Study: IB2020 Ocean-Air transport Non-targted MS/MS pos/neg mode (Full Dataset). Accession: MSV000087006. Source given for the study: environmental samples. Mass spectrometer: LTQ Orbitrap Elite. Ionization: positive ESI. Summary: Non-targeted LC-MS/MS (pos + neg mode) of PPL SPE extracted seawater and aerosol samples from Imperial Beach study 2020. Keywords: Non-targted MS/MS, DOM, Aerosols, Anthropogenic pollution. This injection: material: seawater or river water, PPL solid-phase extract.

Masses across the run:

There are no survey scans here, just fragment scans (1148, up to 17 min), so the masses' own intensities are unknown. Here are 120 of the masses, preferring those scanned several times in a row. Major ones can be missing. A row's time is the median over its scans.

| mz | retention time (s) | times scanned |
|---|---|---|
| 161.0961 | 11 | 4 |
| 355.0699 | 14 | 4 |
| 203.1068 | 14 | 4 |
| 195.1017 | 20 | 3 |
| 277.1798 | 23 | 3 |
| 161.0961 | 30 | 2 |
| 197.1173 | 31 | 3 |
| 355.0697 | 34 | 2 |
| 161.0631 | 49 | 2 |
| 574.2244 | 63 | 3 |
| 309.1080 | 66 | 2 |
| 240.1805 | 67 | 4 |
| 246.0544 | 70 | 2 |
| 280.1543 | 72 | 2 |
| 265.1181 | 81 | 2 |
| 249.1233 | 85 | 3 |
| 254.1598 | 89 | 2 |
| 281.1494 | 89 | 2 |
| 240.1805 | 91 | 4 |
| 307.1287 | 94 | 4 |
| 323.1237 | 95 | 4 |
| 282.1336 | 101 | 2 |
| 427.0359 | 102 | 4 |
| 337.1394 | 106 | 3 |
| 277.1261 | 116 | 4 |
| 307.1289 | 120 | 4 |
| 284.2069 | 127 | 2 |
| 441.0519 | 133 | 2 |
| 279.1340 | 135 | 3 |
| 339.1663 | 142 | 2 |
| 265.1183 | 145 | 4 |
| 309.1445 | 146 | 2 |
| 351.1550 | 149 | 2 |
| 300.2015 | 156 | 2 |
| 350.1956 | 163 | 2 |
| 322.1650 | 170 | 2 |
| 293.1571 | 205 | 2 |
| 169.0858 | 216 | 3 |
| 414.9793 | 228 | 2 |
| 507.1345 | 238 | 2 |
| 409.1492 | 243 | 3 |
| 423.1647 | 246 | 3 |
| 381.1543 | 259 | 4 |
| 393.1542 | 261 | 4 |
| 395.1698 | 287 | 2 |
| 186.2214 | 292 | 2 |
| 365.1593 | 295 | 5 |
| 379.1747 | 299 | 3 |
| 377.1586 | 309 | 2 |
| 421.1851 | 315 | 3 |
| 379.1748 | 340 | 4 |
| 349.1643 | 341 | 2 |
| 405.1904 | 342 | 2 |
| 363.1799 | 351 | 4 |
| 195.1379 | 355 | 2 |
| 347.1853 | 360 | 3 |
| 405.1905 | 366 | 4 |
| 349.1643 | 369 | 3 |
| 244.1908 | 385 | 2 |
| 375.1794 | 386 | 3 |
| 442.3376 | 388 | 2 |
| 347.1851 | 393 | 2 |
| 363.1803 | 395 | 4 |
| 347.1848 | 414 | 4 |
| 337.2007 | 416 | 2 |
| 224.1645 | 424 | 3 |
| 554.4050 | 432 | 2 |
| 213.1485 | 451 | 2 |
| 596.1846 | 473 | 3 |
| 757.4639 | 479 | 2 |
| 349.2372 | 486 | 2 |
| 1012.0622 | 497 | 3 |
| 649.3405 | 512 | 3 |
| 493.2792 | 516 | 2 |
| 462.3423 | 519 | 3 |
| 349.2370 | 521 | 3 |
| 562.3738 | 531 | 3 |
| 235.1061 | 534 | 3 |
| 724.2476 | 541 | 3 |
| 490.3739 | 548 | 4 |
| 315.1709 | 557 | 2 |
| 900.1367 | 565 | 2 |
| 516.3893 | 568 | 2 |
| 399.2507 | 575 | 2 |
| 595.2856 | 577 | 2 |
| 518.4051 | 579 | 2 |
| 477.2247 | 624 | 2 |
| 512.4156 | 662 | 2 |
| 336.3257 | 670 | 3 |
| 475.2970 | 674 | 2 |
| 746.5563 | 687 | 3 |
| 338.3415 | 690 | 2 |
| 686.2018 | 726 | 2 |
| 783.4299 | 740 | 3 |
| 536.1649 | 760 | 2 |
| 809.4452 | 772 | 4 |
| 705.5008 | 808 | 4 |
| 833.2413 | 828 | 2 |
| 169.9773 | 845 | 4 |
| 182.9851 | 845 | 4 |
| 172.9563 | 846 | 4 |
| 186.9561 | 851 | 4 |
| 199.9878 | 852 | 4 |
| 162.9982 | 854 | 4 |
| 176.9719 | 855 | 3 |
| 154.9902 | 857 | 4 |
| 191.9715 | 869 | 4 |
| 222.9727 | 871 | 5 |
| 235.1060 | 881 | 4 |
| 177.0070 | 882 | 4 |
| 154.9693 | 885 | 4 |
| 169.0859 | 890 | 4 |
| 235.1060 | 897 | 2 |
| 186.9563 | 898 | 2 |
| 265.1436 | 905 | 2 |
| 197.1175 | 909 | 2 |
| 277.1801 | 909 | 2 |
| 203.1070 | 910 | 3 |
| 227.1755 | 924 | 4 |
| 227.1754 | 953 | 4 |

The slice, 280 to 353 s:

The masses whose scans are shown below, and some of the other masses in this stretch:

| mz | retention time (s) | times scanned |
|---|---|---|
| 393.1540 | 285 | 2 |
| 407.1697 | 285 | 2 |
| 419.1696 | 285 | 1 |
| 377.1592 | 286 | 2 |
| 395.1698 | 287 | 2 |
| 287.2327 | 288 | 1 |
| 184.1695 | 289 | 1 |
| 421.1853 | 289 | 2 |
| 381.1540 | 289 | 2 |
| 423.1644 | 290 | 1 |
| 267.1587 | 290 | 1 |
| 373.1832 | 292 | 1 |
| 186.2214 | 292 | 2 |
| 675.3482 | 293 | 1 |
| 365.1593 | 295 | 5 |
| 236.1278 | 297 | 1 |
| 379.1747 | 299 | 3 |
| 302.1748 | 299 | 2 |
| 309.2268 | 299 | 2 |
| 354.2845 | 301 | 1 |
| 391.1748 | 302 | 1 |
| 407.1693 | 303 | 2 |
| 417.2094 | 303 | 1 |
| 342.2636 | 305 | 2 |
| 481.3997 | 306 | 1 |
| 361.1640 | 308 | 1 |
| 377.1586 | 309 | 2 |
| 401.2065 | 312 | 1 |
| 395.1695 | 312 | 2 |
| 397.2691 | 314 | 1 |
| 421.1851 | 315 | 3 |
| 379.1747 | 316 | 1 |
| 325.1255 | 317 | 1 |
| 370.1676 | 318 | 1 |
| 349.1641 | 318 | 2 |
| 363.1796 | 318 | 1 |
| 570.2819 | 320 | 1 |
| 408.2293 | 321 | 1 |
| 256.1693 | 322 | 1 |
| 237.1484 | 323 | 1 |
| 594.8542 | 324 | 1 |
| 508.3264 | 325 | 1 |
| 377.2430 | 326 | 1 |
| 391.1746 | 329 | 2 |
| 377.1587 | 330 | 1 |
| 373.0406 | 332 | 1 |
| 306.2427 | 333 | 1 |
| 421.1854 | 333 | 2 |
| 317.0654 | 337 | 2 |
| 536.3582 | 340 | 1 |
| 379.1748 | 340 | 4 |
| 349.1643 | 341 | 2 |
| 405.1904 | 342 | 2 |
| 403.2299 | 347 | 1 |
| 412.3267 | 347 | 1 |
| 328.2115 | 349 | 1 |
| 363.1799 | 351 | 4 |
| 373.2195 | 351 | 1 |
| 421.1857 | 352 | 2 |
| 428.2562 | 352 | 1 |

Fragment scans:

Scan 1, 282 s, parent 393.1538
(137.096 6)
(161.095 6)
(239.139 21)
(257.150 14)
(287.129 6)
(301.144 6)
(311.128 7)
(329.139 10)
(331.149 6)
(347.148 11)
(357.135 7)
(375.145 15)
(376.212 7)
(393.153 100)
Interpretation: Best ion formula, uncertain: C20H25O8+. A better scan would help confirm this.

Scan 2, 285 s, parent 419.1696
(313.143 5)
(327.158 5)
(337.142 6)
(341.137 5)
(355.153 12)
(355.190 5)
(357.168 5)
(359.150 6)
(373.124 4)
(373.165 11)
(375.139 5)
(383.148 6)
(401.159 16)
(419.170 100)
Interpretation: Ion C22H27O8+, likely [M+H]+ of C22H26O8; structure open.
Fragment ions: 313.143 = C19H21O4+; 327.158 = C20H23O4+ (loss of C2H4O4); 337.142 = C21H21O4+; 341.137 = C20H21O5+ (loss of C2H6O3); 355.153 = C21H23O5+ (loss of CH2O2 + H2O); 357.168 = C21H25O5+ (loss of CH2O3); 383.148 = C22H23O6+ (loss of 2 H2O); 401.159 = C22H25O7+ (loss of H2O); 419.170 = C22H27O8+ (precursor)

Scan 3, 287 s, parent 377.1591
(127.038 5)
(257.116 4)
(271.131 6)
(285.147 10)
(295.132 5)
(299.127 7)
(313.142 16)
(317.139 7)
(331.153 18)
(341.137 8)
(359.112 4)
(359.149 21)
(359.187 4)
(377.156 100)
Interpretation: The ion is C20H25O7+.
Fragment ions: 127.038 = C6H7O3+; 257.116 = C16H17O3+; 271.131 = C17H19O3+; 285.147 = C18H21O3+ (loss of C2H4O4); 295.132 = C19H19O3+; 299.127 = C18H19O4+ (loss of C2H6O3); 313.142 = C19H21O4+ (loss of CH2O2 + H2O); 331.153 = C19H23O5+ (loss of CH2O2); 341.137 = C20H21O5+ (loss of 2 H2O); 359.149 = C20H23O6+ (loss of H2O); 377.156 = C20H25O7+ (precursor)

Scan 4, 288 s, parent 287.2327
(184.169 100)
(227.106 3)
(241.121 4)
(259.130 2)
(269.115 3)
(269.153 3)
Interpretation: Best ion formula, uncertain: C15H31N2O3+.
Fragment ions: 184.169 = C11H22NO+
Ranked candidates for C15H30N2O3 [M+H]+: 0.49 carboxymethyl-dimethyl-[3-(octanoylamino)propyl]azanium, CCCCCCCC(=O)NCCC[N+](C)(C)CC(=O)[O-]; 0.51 something else

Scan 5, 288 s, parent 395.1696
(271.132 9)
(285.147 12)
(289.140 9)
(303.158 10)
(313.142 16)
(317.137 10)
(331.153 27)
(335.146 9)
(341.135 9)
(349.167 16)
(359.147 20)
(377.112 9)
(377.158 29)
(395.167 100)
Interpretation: Ion C20H27O8+, likely [M+H]+ of C20H26O8; structure open.
Fragment ions: 271.132 = C17H19O3+; 285.147 = C18H21O3+; 303.158 = C18H23O4+ (loss of C2H4O4); 313.142 = C19H21O4+; 317.137 = C18H21O5+ (loss of C2H6O3); 331.153 = C19H23O5+ (loss of CH2O2 + H2O); 359.147 = C20H23O6+ (loss of 2 H2O); 377.158 = C20H25O7+ (loss of H2O); 395.167 = C20H27O8+ (precursor)

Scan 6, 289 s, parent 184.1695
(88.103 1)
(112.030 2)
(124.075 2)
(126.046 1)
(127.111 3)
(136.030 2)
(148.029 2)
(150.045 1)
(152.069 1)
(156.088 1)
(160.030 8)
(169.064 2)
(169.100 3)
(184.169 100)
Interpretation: Best ion formula, uncertain: C11H22NO+.

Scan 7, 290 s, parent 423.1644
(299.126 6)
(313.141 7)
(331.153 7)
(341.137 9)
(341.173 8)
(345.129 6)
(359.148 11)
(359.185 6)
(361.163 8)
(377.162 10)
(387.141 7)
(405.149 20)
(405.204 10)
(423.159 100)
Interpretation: Losses from the precursor: 2 H2O to 387.141.

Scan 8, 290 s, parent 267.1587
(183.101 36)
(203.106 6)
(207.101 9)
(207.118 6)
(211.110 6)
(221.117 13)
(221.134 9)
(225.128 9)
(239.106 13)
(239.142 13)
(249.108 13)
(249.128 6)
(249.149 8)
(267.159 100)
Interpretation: Ion C15H23O4+, likely [M+H]+ of C15H22O4; structure open.

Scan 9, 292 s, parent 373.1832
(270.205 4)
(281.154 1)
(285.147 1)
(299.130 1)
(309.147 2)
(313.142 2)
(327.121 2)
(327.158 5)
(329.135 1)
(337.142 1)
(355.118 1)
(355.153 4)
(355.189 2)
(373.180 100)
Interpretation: Likely calcium adduct ion: CaC16H33N2O3S+.

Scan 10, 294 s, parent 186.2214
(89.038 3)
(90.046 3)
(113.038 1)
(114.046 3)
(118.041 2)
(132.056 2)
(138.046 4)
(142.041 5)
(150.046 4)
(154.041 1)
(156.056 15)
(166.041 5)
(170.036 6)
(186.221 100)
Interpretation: The ion is C12H28N+. A better scan would help confirm this.

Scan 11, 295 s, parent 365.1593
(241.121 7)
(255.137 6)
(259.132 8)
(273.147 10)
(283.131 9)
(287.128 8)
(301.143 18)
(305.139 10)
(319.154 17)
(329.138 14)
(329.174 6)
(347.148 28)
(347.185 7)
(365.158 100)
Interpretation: Ion C19H25O7+, likely [M+H]+ of C19H24O7; structure open.
Fragment ions: 241.121 = C16H17O2+; 255.137 = C17H19O2+; 259.132 = C16H19O3+; 273.147 = C17H21O3+ (loss of C2H4O4); 283.131 = C18H19O3+; 329.138 = C19H21O5+ (loss of 2 H2O); 347.148 = C19H23O6+ (loss of H2O); 365.158 = C19H25O7+ (precursor)

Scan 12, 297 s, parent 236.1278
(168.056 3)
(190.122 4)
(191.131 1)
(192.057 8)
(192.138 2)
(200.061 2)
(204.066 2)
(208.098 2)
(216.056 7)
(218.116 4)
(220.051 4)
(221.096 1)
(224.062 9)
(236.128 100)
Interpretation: Ion C13H18NO3+, likely [M+H]+ of C13H17NO3; structure open.

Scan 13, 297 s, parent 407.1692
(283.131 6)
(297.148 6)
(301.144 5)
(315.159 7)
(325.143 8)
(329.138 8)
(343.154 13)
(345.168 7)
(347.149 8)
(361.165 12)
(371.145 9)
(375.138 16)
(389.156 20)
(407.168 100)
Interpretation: Ion C21H27O8+, likely [M+H]+ of C21H26O8; structure open.

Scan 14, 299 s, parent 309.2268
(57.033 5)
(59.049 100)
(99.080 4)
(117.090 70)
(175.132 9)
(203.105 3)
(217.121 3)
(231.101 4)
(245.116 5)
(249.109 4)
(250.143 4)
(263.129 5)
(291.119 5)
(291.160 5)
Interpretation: [M+H]+ of C15H32O6; probably PPG (5), CC(O)COC(C)COC(C)COC(C)COC(C)CO or a near isomer. A better scan would help confirm this.
Fragment ions: 57.033 = C3H5O+; 59.049 = C3H7O+; 99.080 = C6H11O+; 117.090 = C6H13O2+; 175.132 = C9H19O3+
Ranked candidates for C15H32O6 [M+H]+: 0.39 PPG (5), CC(O)COC(C)COC(C)COC(C)COC(C)CO; 0.61 something else

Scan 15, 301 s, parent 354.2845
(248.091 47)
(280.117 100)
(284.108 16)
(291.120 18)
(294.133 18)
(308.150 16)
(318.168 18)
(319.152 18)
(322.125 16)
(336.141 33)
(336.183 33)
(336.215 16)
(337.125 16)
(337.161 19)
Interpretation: The ion is C17H40NO6+. A better scan would help confirm this. Much of the strong signal is not assigned to this ion.

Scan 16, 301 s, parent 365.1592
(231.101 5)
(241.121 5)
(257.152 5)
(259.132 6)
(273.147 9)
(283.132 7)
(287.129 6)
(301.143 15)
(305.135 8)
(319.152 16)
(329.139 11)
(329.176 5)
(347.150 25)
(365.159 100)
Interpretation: Ion C19H25O7+, likely [M+H]+ of C19H24O7; structure open.

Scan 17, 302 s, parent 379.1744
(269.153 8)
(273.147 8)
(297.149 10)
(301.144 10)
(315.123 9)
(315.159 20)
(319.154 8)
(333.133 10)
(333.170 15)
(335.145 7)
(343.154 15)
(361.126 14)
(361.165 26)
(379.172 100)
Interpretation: Ion C20H27O7+, likely [M+H]+ of C20H26O7; structure open.

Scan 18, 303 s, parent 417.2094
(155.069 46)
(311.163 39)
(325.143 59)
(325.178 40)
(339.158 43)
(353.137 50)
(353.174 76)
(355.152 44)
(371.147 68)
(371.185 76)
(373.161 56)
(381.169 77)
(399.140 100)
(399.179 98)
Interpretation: Reads as metal adduct ion.

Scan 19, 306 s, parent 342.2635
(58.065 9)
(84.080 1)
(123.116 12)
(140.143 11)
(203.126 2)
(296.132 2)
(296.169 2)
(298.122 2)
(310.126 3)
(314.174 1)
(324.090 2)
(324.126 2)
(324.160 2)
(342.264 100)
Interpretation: The ion is C19H36NO4+.
Fragment ions: 58.065 = C3H8N+; 84.080 = C5H10N+; 123.116 = C9H15+; 140.143 = C9H18N+; 203.126 = C10H19O4+; 342.264 = C19H36NO4+ (precursor)

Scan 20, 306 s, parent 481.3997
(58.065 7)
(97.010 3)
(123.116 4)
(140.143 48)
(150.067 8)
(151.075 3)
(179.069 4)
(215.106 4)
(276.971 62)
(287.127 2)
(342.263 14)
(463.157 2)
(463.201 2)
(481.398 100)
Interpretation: The ion is C28H53N2O4+.
Fragment ions: 58.065 = C3H8N+; 123.116 = C9H15+; 140.143 = C9H18N+; 150.067 = C9H10O2+•; 151.075 = C9H11O2+; 179.069 = C10H11O3+; 215.106 = C14H15O2+; 342.263 = C19H36NO4+; 481.398 = C28H53N2O4+ (precursor)

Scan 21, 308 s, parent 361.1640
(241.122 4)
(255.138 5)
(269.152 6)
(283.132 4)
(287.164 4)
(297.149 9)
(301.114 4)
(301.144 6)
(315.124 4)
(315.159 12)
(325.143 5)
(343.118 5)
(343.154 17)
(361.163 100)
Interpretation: Ion C20H25O6+, likely [M+H]+ of C20H24O6; structure open.

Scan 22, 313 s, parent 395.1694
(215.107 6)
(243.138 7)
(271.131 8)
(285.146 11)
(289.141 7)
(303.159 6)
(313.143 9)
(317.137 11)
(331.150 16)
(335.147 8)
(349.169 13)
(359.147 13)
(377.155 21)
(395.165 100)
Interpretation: Losses from the precursor: 2 H2O to 359.147, C2H4O2 to 335.147.

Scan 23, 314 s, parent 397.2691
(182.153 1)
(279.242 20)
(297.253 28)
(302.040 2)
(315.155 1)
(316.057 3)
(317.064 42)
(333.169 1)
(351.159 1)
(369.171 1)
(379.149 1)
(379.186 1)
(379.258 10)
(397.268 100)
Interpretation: Best ion formula, uncertain: C21H37N2O5+. A better scan would help confirm this.
Fragment ions: 279.242 = C17H31N2O+; 297.253 = C17H33N2O2+; 379.258 = C21H35N2O4+ (loss of H2O); 397.268 = C21H37N2O5+ (precursor)

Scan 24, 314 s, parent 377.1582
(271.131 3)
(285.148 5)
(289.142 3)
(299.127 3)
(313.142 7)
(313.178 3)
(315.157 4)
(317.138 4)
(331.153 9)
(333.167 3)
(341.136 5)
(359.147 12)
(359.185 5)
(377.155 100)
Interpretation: Losses from the precursor: H2O to 359.147, 2 H2O to 341.136, CO2 to 333.167.

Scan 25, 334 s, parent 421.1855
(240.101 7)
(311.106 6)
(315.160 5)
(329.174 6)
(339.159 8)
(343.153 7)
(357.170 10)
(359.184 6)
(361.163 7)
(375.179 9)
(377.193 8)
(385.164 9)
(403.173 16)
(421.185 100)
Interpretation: The ion is C22H29O8+.
Fragment ions: 329.174 = C20H25O4+ (loss of C2H4O4); 339.159 = C21H23O4+; 343.153 = C20H23O5+ (loss of C2H6O3); 359.184 = C21H27O5+ (loss of CH2O3); 361.163 = C20H25O6+ (loss of C2H4O2); 375.179 = C21H27O6+ (loss of CH2O2); 377.193 = C21H29O6+ (loss of CO2); 385.164 = C22H25O6+ (loss of 2 H2O); 403.173 = C22H27O7+ (loss of H2O); 421.185 = C22H29O8+ (precursor)

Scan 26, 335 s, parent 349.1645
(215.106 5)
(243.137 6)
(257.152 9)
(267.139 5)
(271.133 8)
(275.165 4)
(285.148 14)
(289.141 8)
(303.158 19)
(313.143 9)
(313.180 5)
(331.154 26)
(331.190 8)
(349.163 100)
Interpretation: Ion C19H25O6+, likely [M+H]+ of C19H24O6; structure open.
Fragment ions: 215.106 = C14H15O2+; 243.137 = C16H19O2+; 257.152 = C17H21O2+ (loss of C2H4O4); 285.148 = C18H21O3+ (loss of CH2O2 + H2O); 303.158 = C18H23O4+ (loss of CH2O2); 331.154 = C19H23O5+ (loss of H2O); 349.163 = C19H25O6+ (precursor)

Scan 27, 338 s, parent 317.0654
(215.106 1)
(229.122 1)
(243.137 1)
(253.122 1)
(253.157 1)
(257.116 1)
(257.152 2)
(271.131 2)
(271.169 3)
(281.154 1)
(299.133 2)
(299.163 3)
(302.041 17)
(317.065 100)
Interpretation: The ion is C16H13O7+.
Fragment ions: 302.041 = C15H10O7+•; 317.065 = C16H13O7+ (precursor)

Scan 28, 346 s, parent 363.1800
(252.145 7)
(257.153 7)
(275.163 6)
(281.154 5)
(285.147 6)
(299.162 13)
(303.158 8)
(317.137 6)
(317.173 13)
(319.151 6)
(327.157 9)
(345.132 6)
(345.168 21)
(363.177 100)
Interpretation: Ion C20H27O6+, likely [M+H]+ of C20H26O6; structure open.
Fragment ions: 257.153 = C17H21O2+; 275.163 = C17H23O3+ (loss of C3H4O3); 285.147 = C18H21O3+ (loss of C2H6O3); 299.162 = C19H23O3+ (loss of CH2O2 + H2O); 303.158 = C18H23O4+ (loss of C2H4O2); 317.137 = C18H21O5+ (loss of C2H6O); 317.173 = C19H25O4+ (loss of CH2O2); 327.157 = C20H23O4+ (loss of 2 H2O); 345.168 = C20H25O5+ (loss of H2O); 363.177 = C20H27O6+ (precursor)

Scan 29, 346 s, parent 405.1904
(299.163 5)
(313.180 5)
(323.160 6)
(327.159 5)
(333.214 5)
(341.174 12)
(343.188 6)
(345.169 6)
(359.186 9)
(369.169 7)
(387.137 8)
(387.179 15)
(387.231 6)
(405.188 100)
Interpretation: Ion C22H29O7+, likely [M+H]+ of C22H28O7; structure open.
Fragment ions: 299.163 = C19H23O3+; 327.159 = C20H23O4+ (loss of C2H6O3); 341.174 = C21H25O4+ (loss of CH2O2 + H2O); 343.188 = C21H27O4+ (loss of CH2O3); 345.169 = C20H25O5+ (loss of C2H4O2); 369.169 = C22H25O5+ (loss of 2 H2O); 387.179 = C22H27O6+ (loss of H2O); 405.188 = C22H29O7+ (precursor)

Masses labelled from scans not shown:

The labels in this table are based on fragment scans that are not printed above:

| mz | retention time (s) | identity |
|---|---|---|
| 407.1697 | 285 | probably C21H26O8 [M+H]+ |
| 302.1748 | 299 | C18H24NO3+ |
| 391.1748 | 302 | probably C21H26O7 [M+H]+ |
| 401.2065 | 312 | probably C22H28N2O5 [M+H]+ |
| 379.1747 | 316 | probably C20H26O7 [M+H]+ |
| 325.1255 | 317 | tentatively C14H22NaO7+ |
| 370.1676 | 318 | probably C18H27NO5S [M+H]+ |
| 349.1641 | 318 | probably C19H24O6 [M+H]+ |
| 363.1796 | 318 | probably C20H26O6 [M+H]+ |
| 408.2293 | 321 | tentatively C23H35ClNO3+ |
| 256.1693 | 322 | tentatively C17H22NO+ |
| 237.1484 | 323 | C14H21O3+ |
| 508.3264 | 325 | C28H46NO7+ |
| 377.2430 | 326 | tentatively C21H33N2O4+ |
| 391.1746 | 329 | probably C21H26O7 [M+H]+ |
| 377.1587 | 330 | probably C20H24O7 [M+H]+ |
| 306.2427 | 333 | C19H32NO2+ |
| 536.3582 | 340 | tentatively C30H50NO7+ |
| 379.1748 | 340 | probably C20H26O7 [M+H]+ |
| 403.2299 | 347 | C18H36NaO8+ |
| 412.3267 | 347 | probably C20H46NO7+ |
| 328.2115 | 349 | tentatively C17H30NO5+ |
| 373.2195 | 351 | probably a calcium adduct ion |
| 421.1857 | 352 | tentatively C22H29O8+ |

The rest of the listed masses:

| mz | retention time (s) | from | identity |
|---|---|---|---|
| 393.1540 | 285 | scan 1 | tentatively C20H25O8+ |
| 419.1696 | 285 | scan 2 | probably C22H26O8 [M+H]+ |
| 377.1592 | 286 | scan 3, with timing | probably [M+H-H2O]+ of the molecule that gives 395.1698 (C20H26O8) |
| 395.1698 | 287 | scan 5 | probably C20H26O8 [M+H]+ |
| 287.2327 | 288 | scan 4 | tentatively C15H31N2O3+ |
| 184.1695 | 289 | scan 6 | tentatively C11H22NO+ |
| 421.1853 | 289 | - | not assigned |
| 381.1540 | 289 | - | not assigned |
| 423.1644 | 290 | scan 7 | not assigned |
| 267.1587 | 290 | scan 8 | probably C15H22O4 [M+H]+ |
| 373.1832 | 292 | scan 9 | probably a calcium adduct ion |
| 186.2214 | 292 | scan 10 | probably C12H28N+ |
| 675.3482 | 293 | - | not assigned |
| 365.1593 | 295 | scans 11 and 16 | probably C19H24O7 [M+H]+ |
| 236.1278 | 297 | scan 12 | probably C13H17NO3 [M+H]+ |
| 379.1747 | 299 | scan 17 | probably C20H26O7 [M+H]+ |
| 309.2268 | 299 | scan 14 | likely PPG (5) or an isomer, C15H32O6 [M+H]+, usually a lab contaminant |
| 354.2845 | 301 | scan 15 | probably C17H40NO6+ (the spectrum may be mixed) |
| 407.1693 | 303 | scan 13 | probably C21H26O8 [M+H]+ |
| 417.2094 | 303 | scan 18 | probably a metal adduct ion |
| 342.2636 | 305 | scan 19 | C19H36NO4+ |
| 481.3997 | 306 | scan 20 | C28H53N2O4+ |
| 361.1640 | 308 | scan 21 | probably C20H24O6 [M+H]+ |
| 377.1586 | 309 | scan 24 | not assigned |
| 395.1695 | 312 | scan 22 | not assigned |
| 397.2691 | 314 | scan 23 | tentatively C21H37N2O5+ |
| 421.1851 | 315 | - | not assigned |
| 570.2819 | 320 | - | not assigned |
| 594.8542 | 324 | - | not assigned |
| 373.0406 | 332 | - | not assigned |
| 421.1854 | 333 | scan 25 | C22H29O8+ |
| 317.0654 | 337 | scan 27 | C16H13O7+ |
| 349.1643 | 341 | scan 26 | probably C19H24O6 [M+H]+ |
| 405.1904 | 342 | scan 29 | probably C22H28O7 [M+H]+ |
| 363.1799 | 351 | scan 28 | probably C20H26O6 [M+H]+ |
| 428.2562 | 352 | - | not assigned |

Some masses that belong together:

- At 287 s, 2 masses probably come from one molecule, C20H26O8: 395.1698 [M+H]+ and 377.1592 [M+H-H2O]+.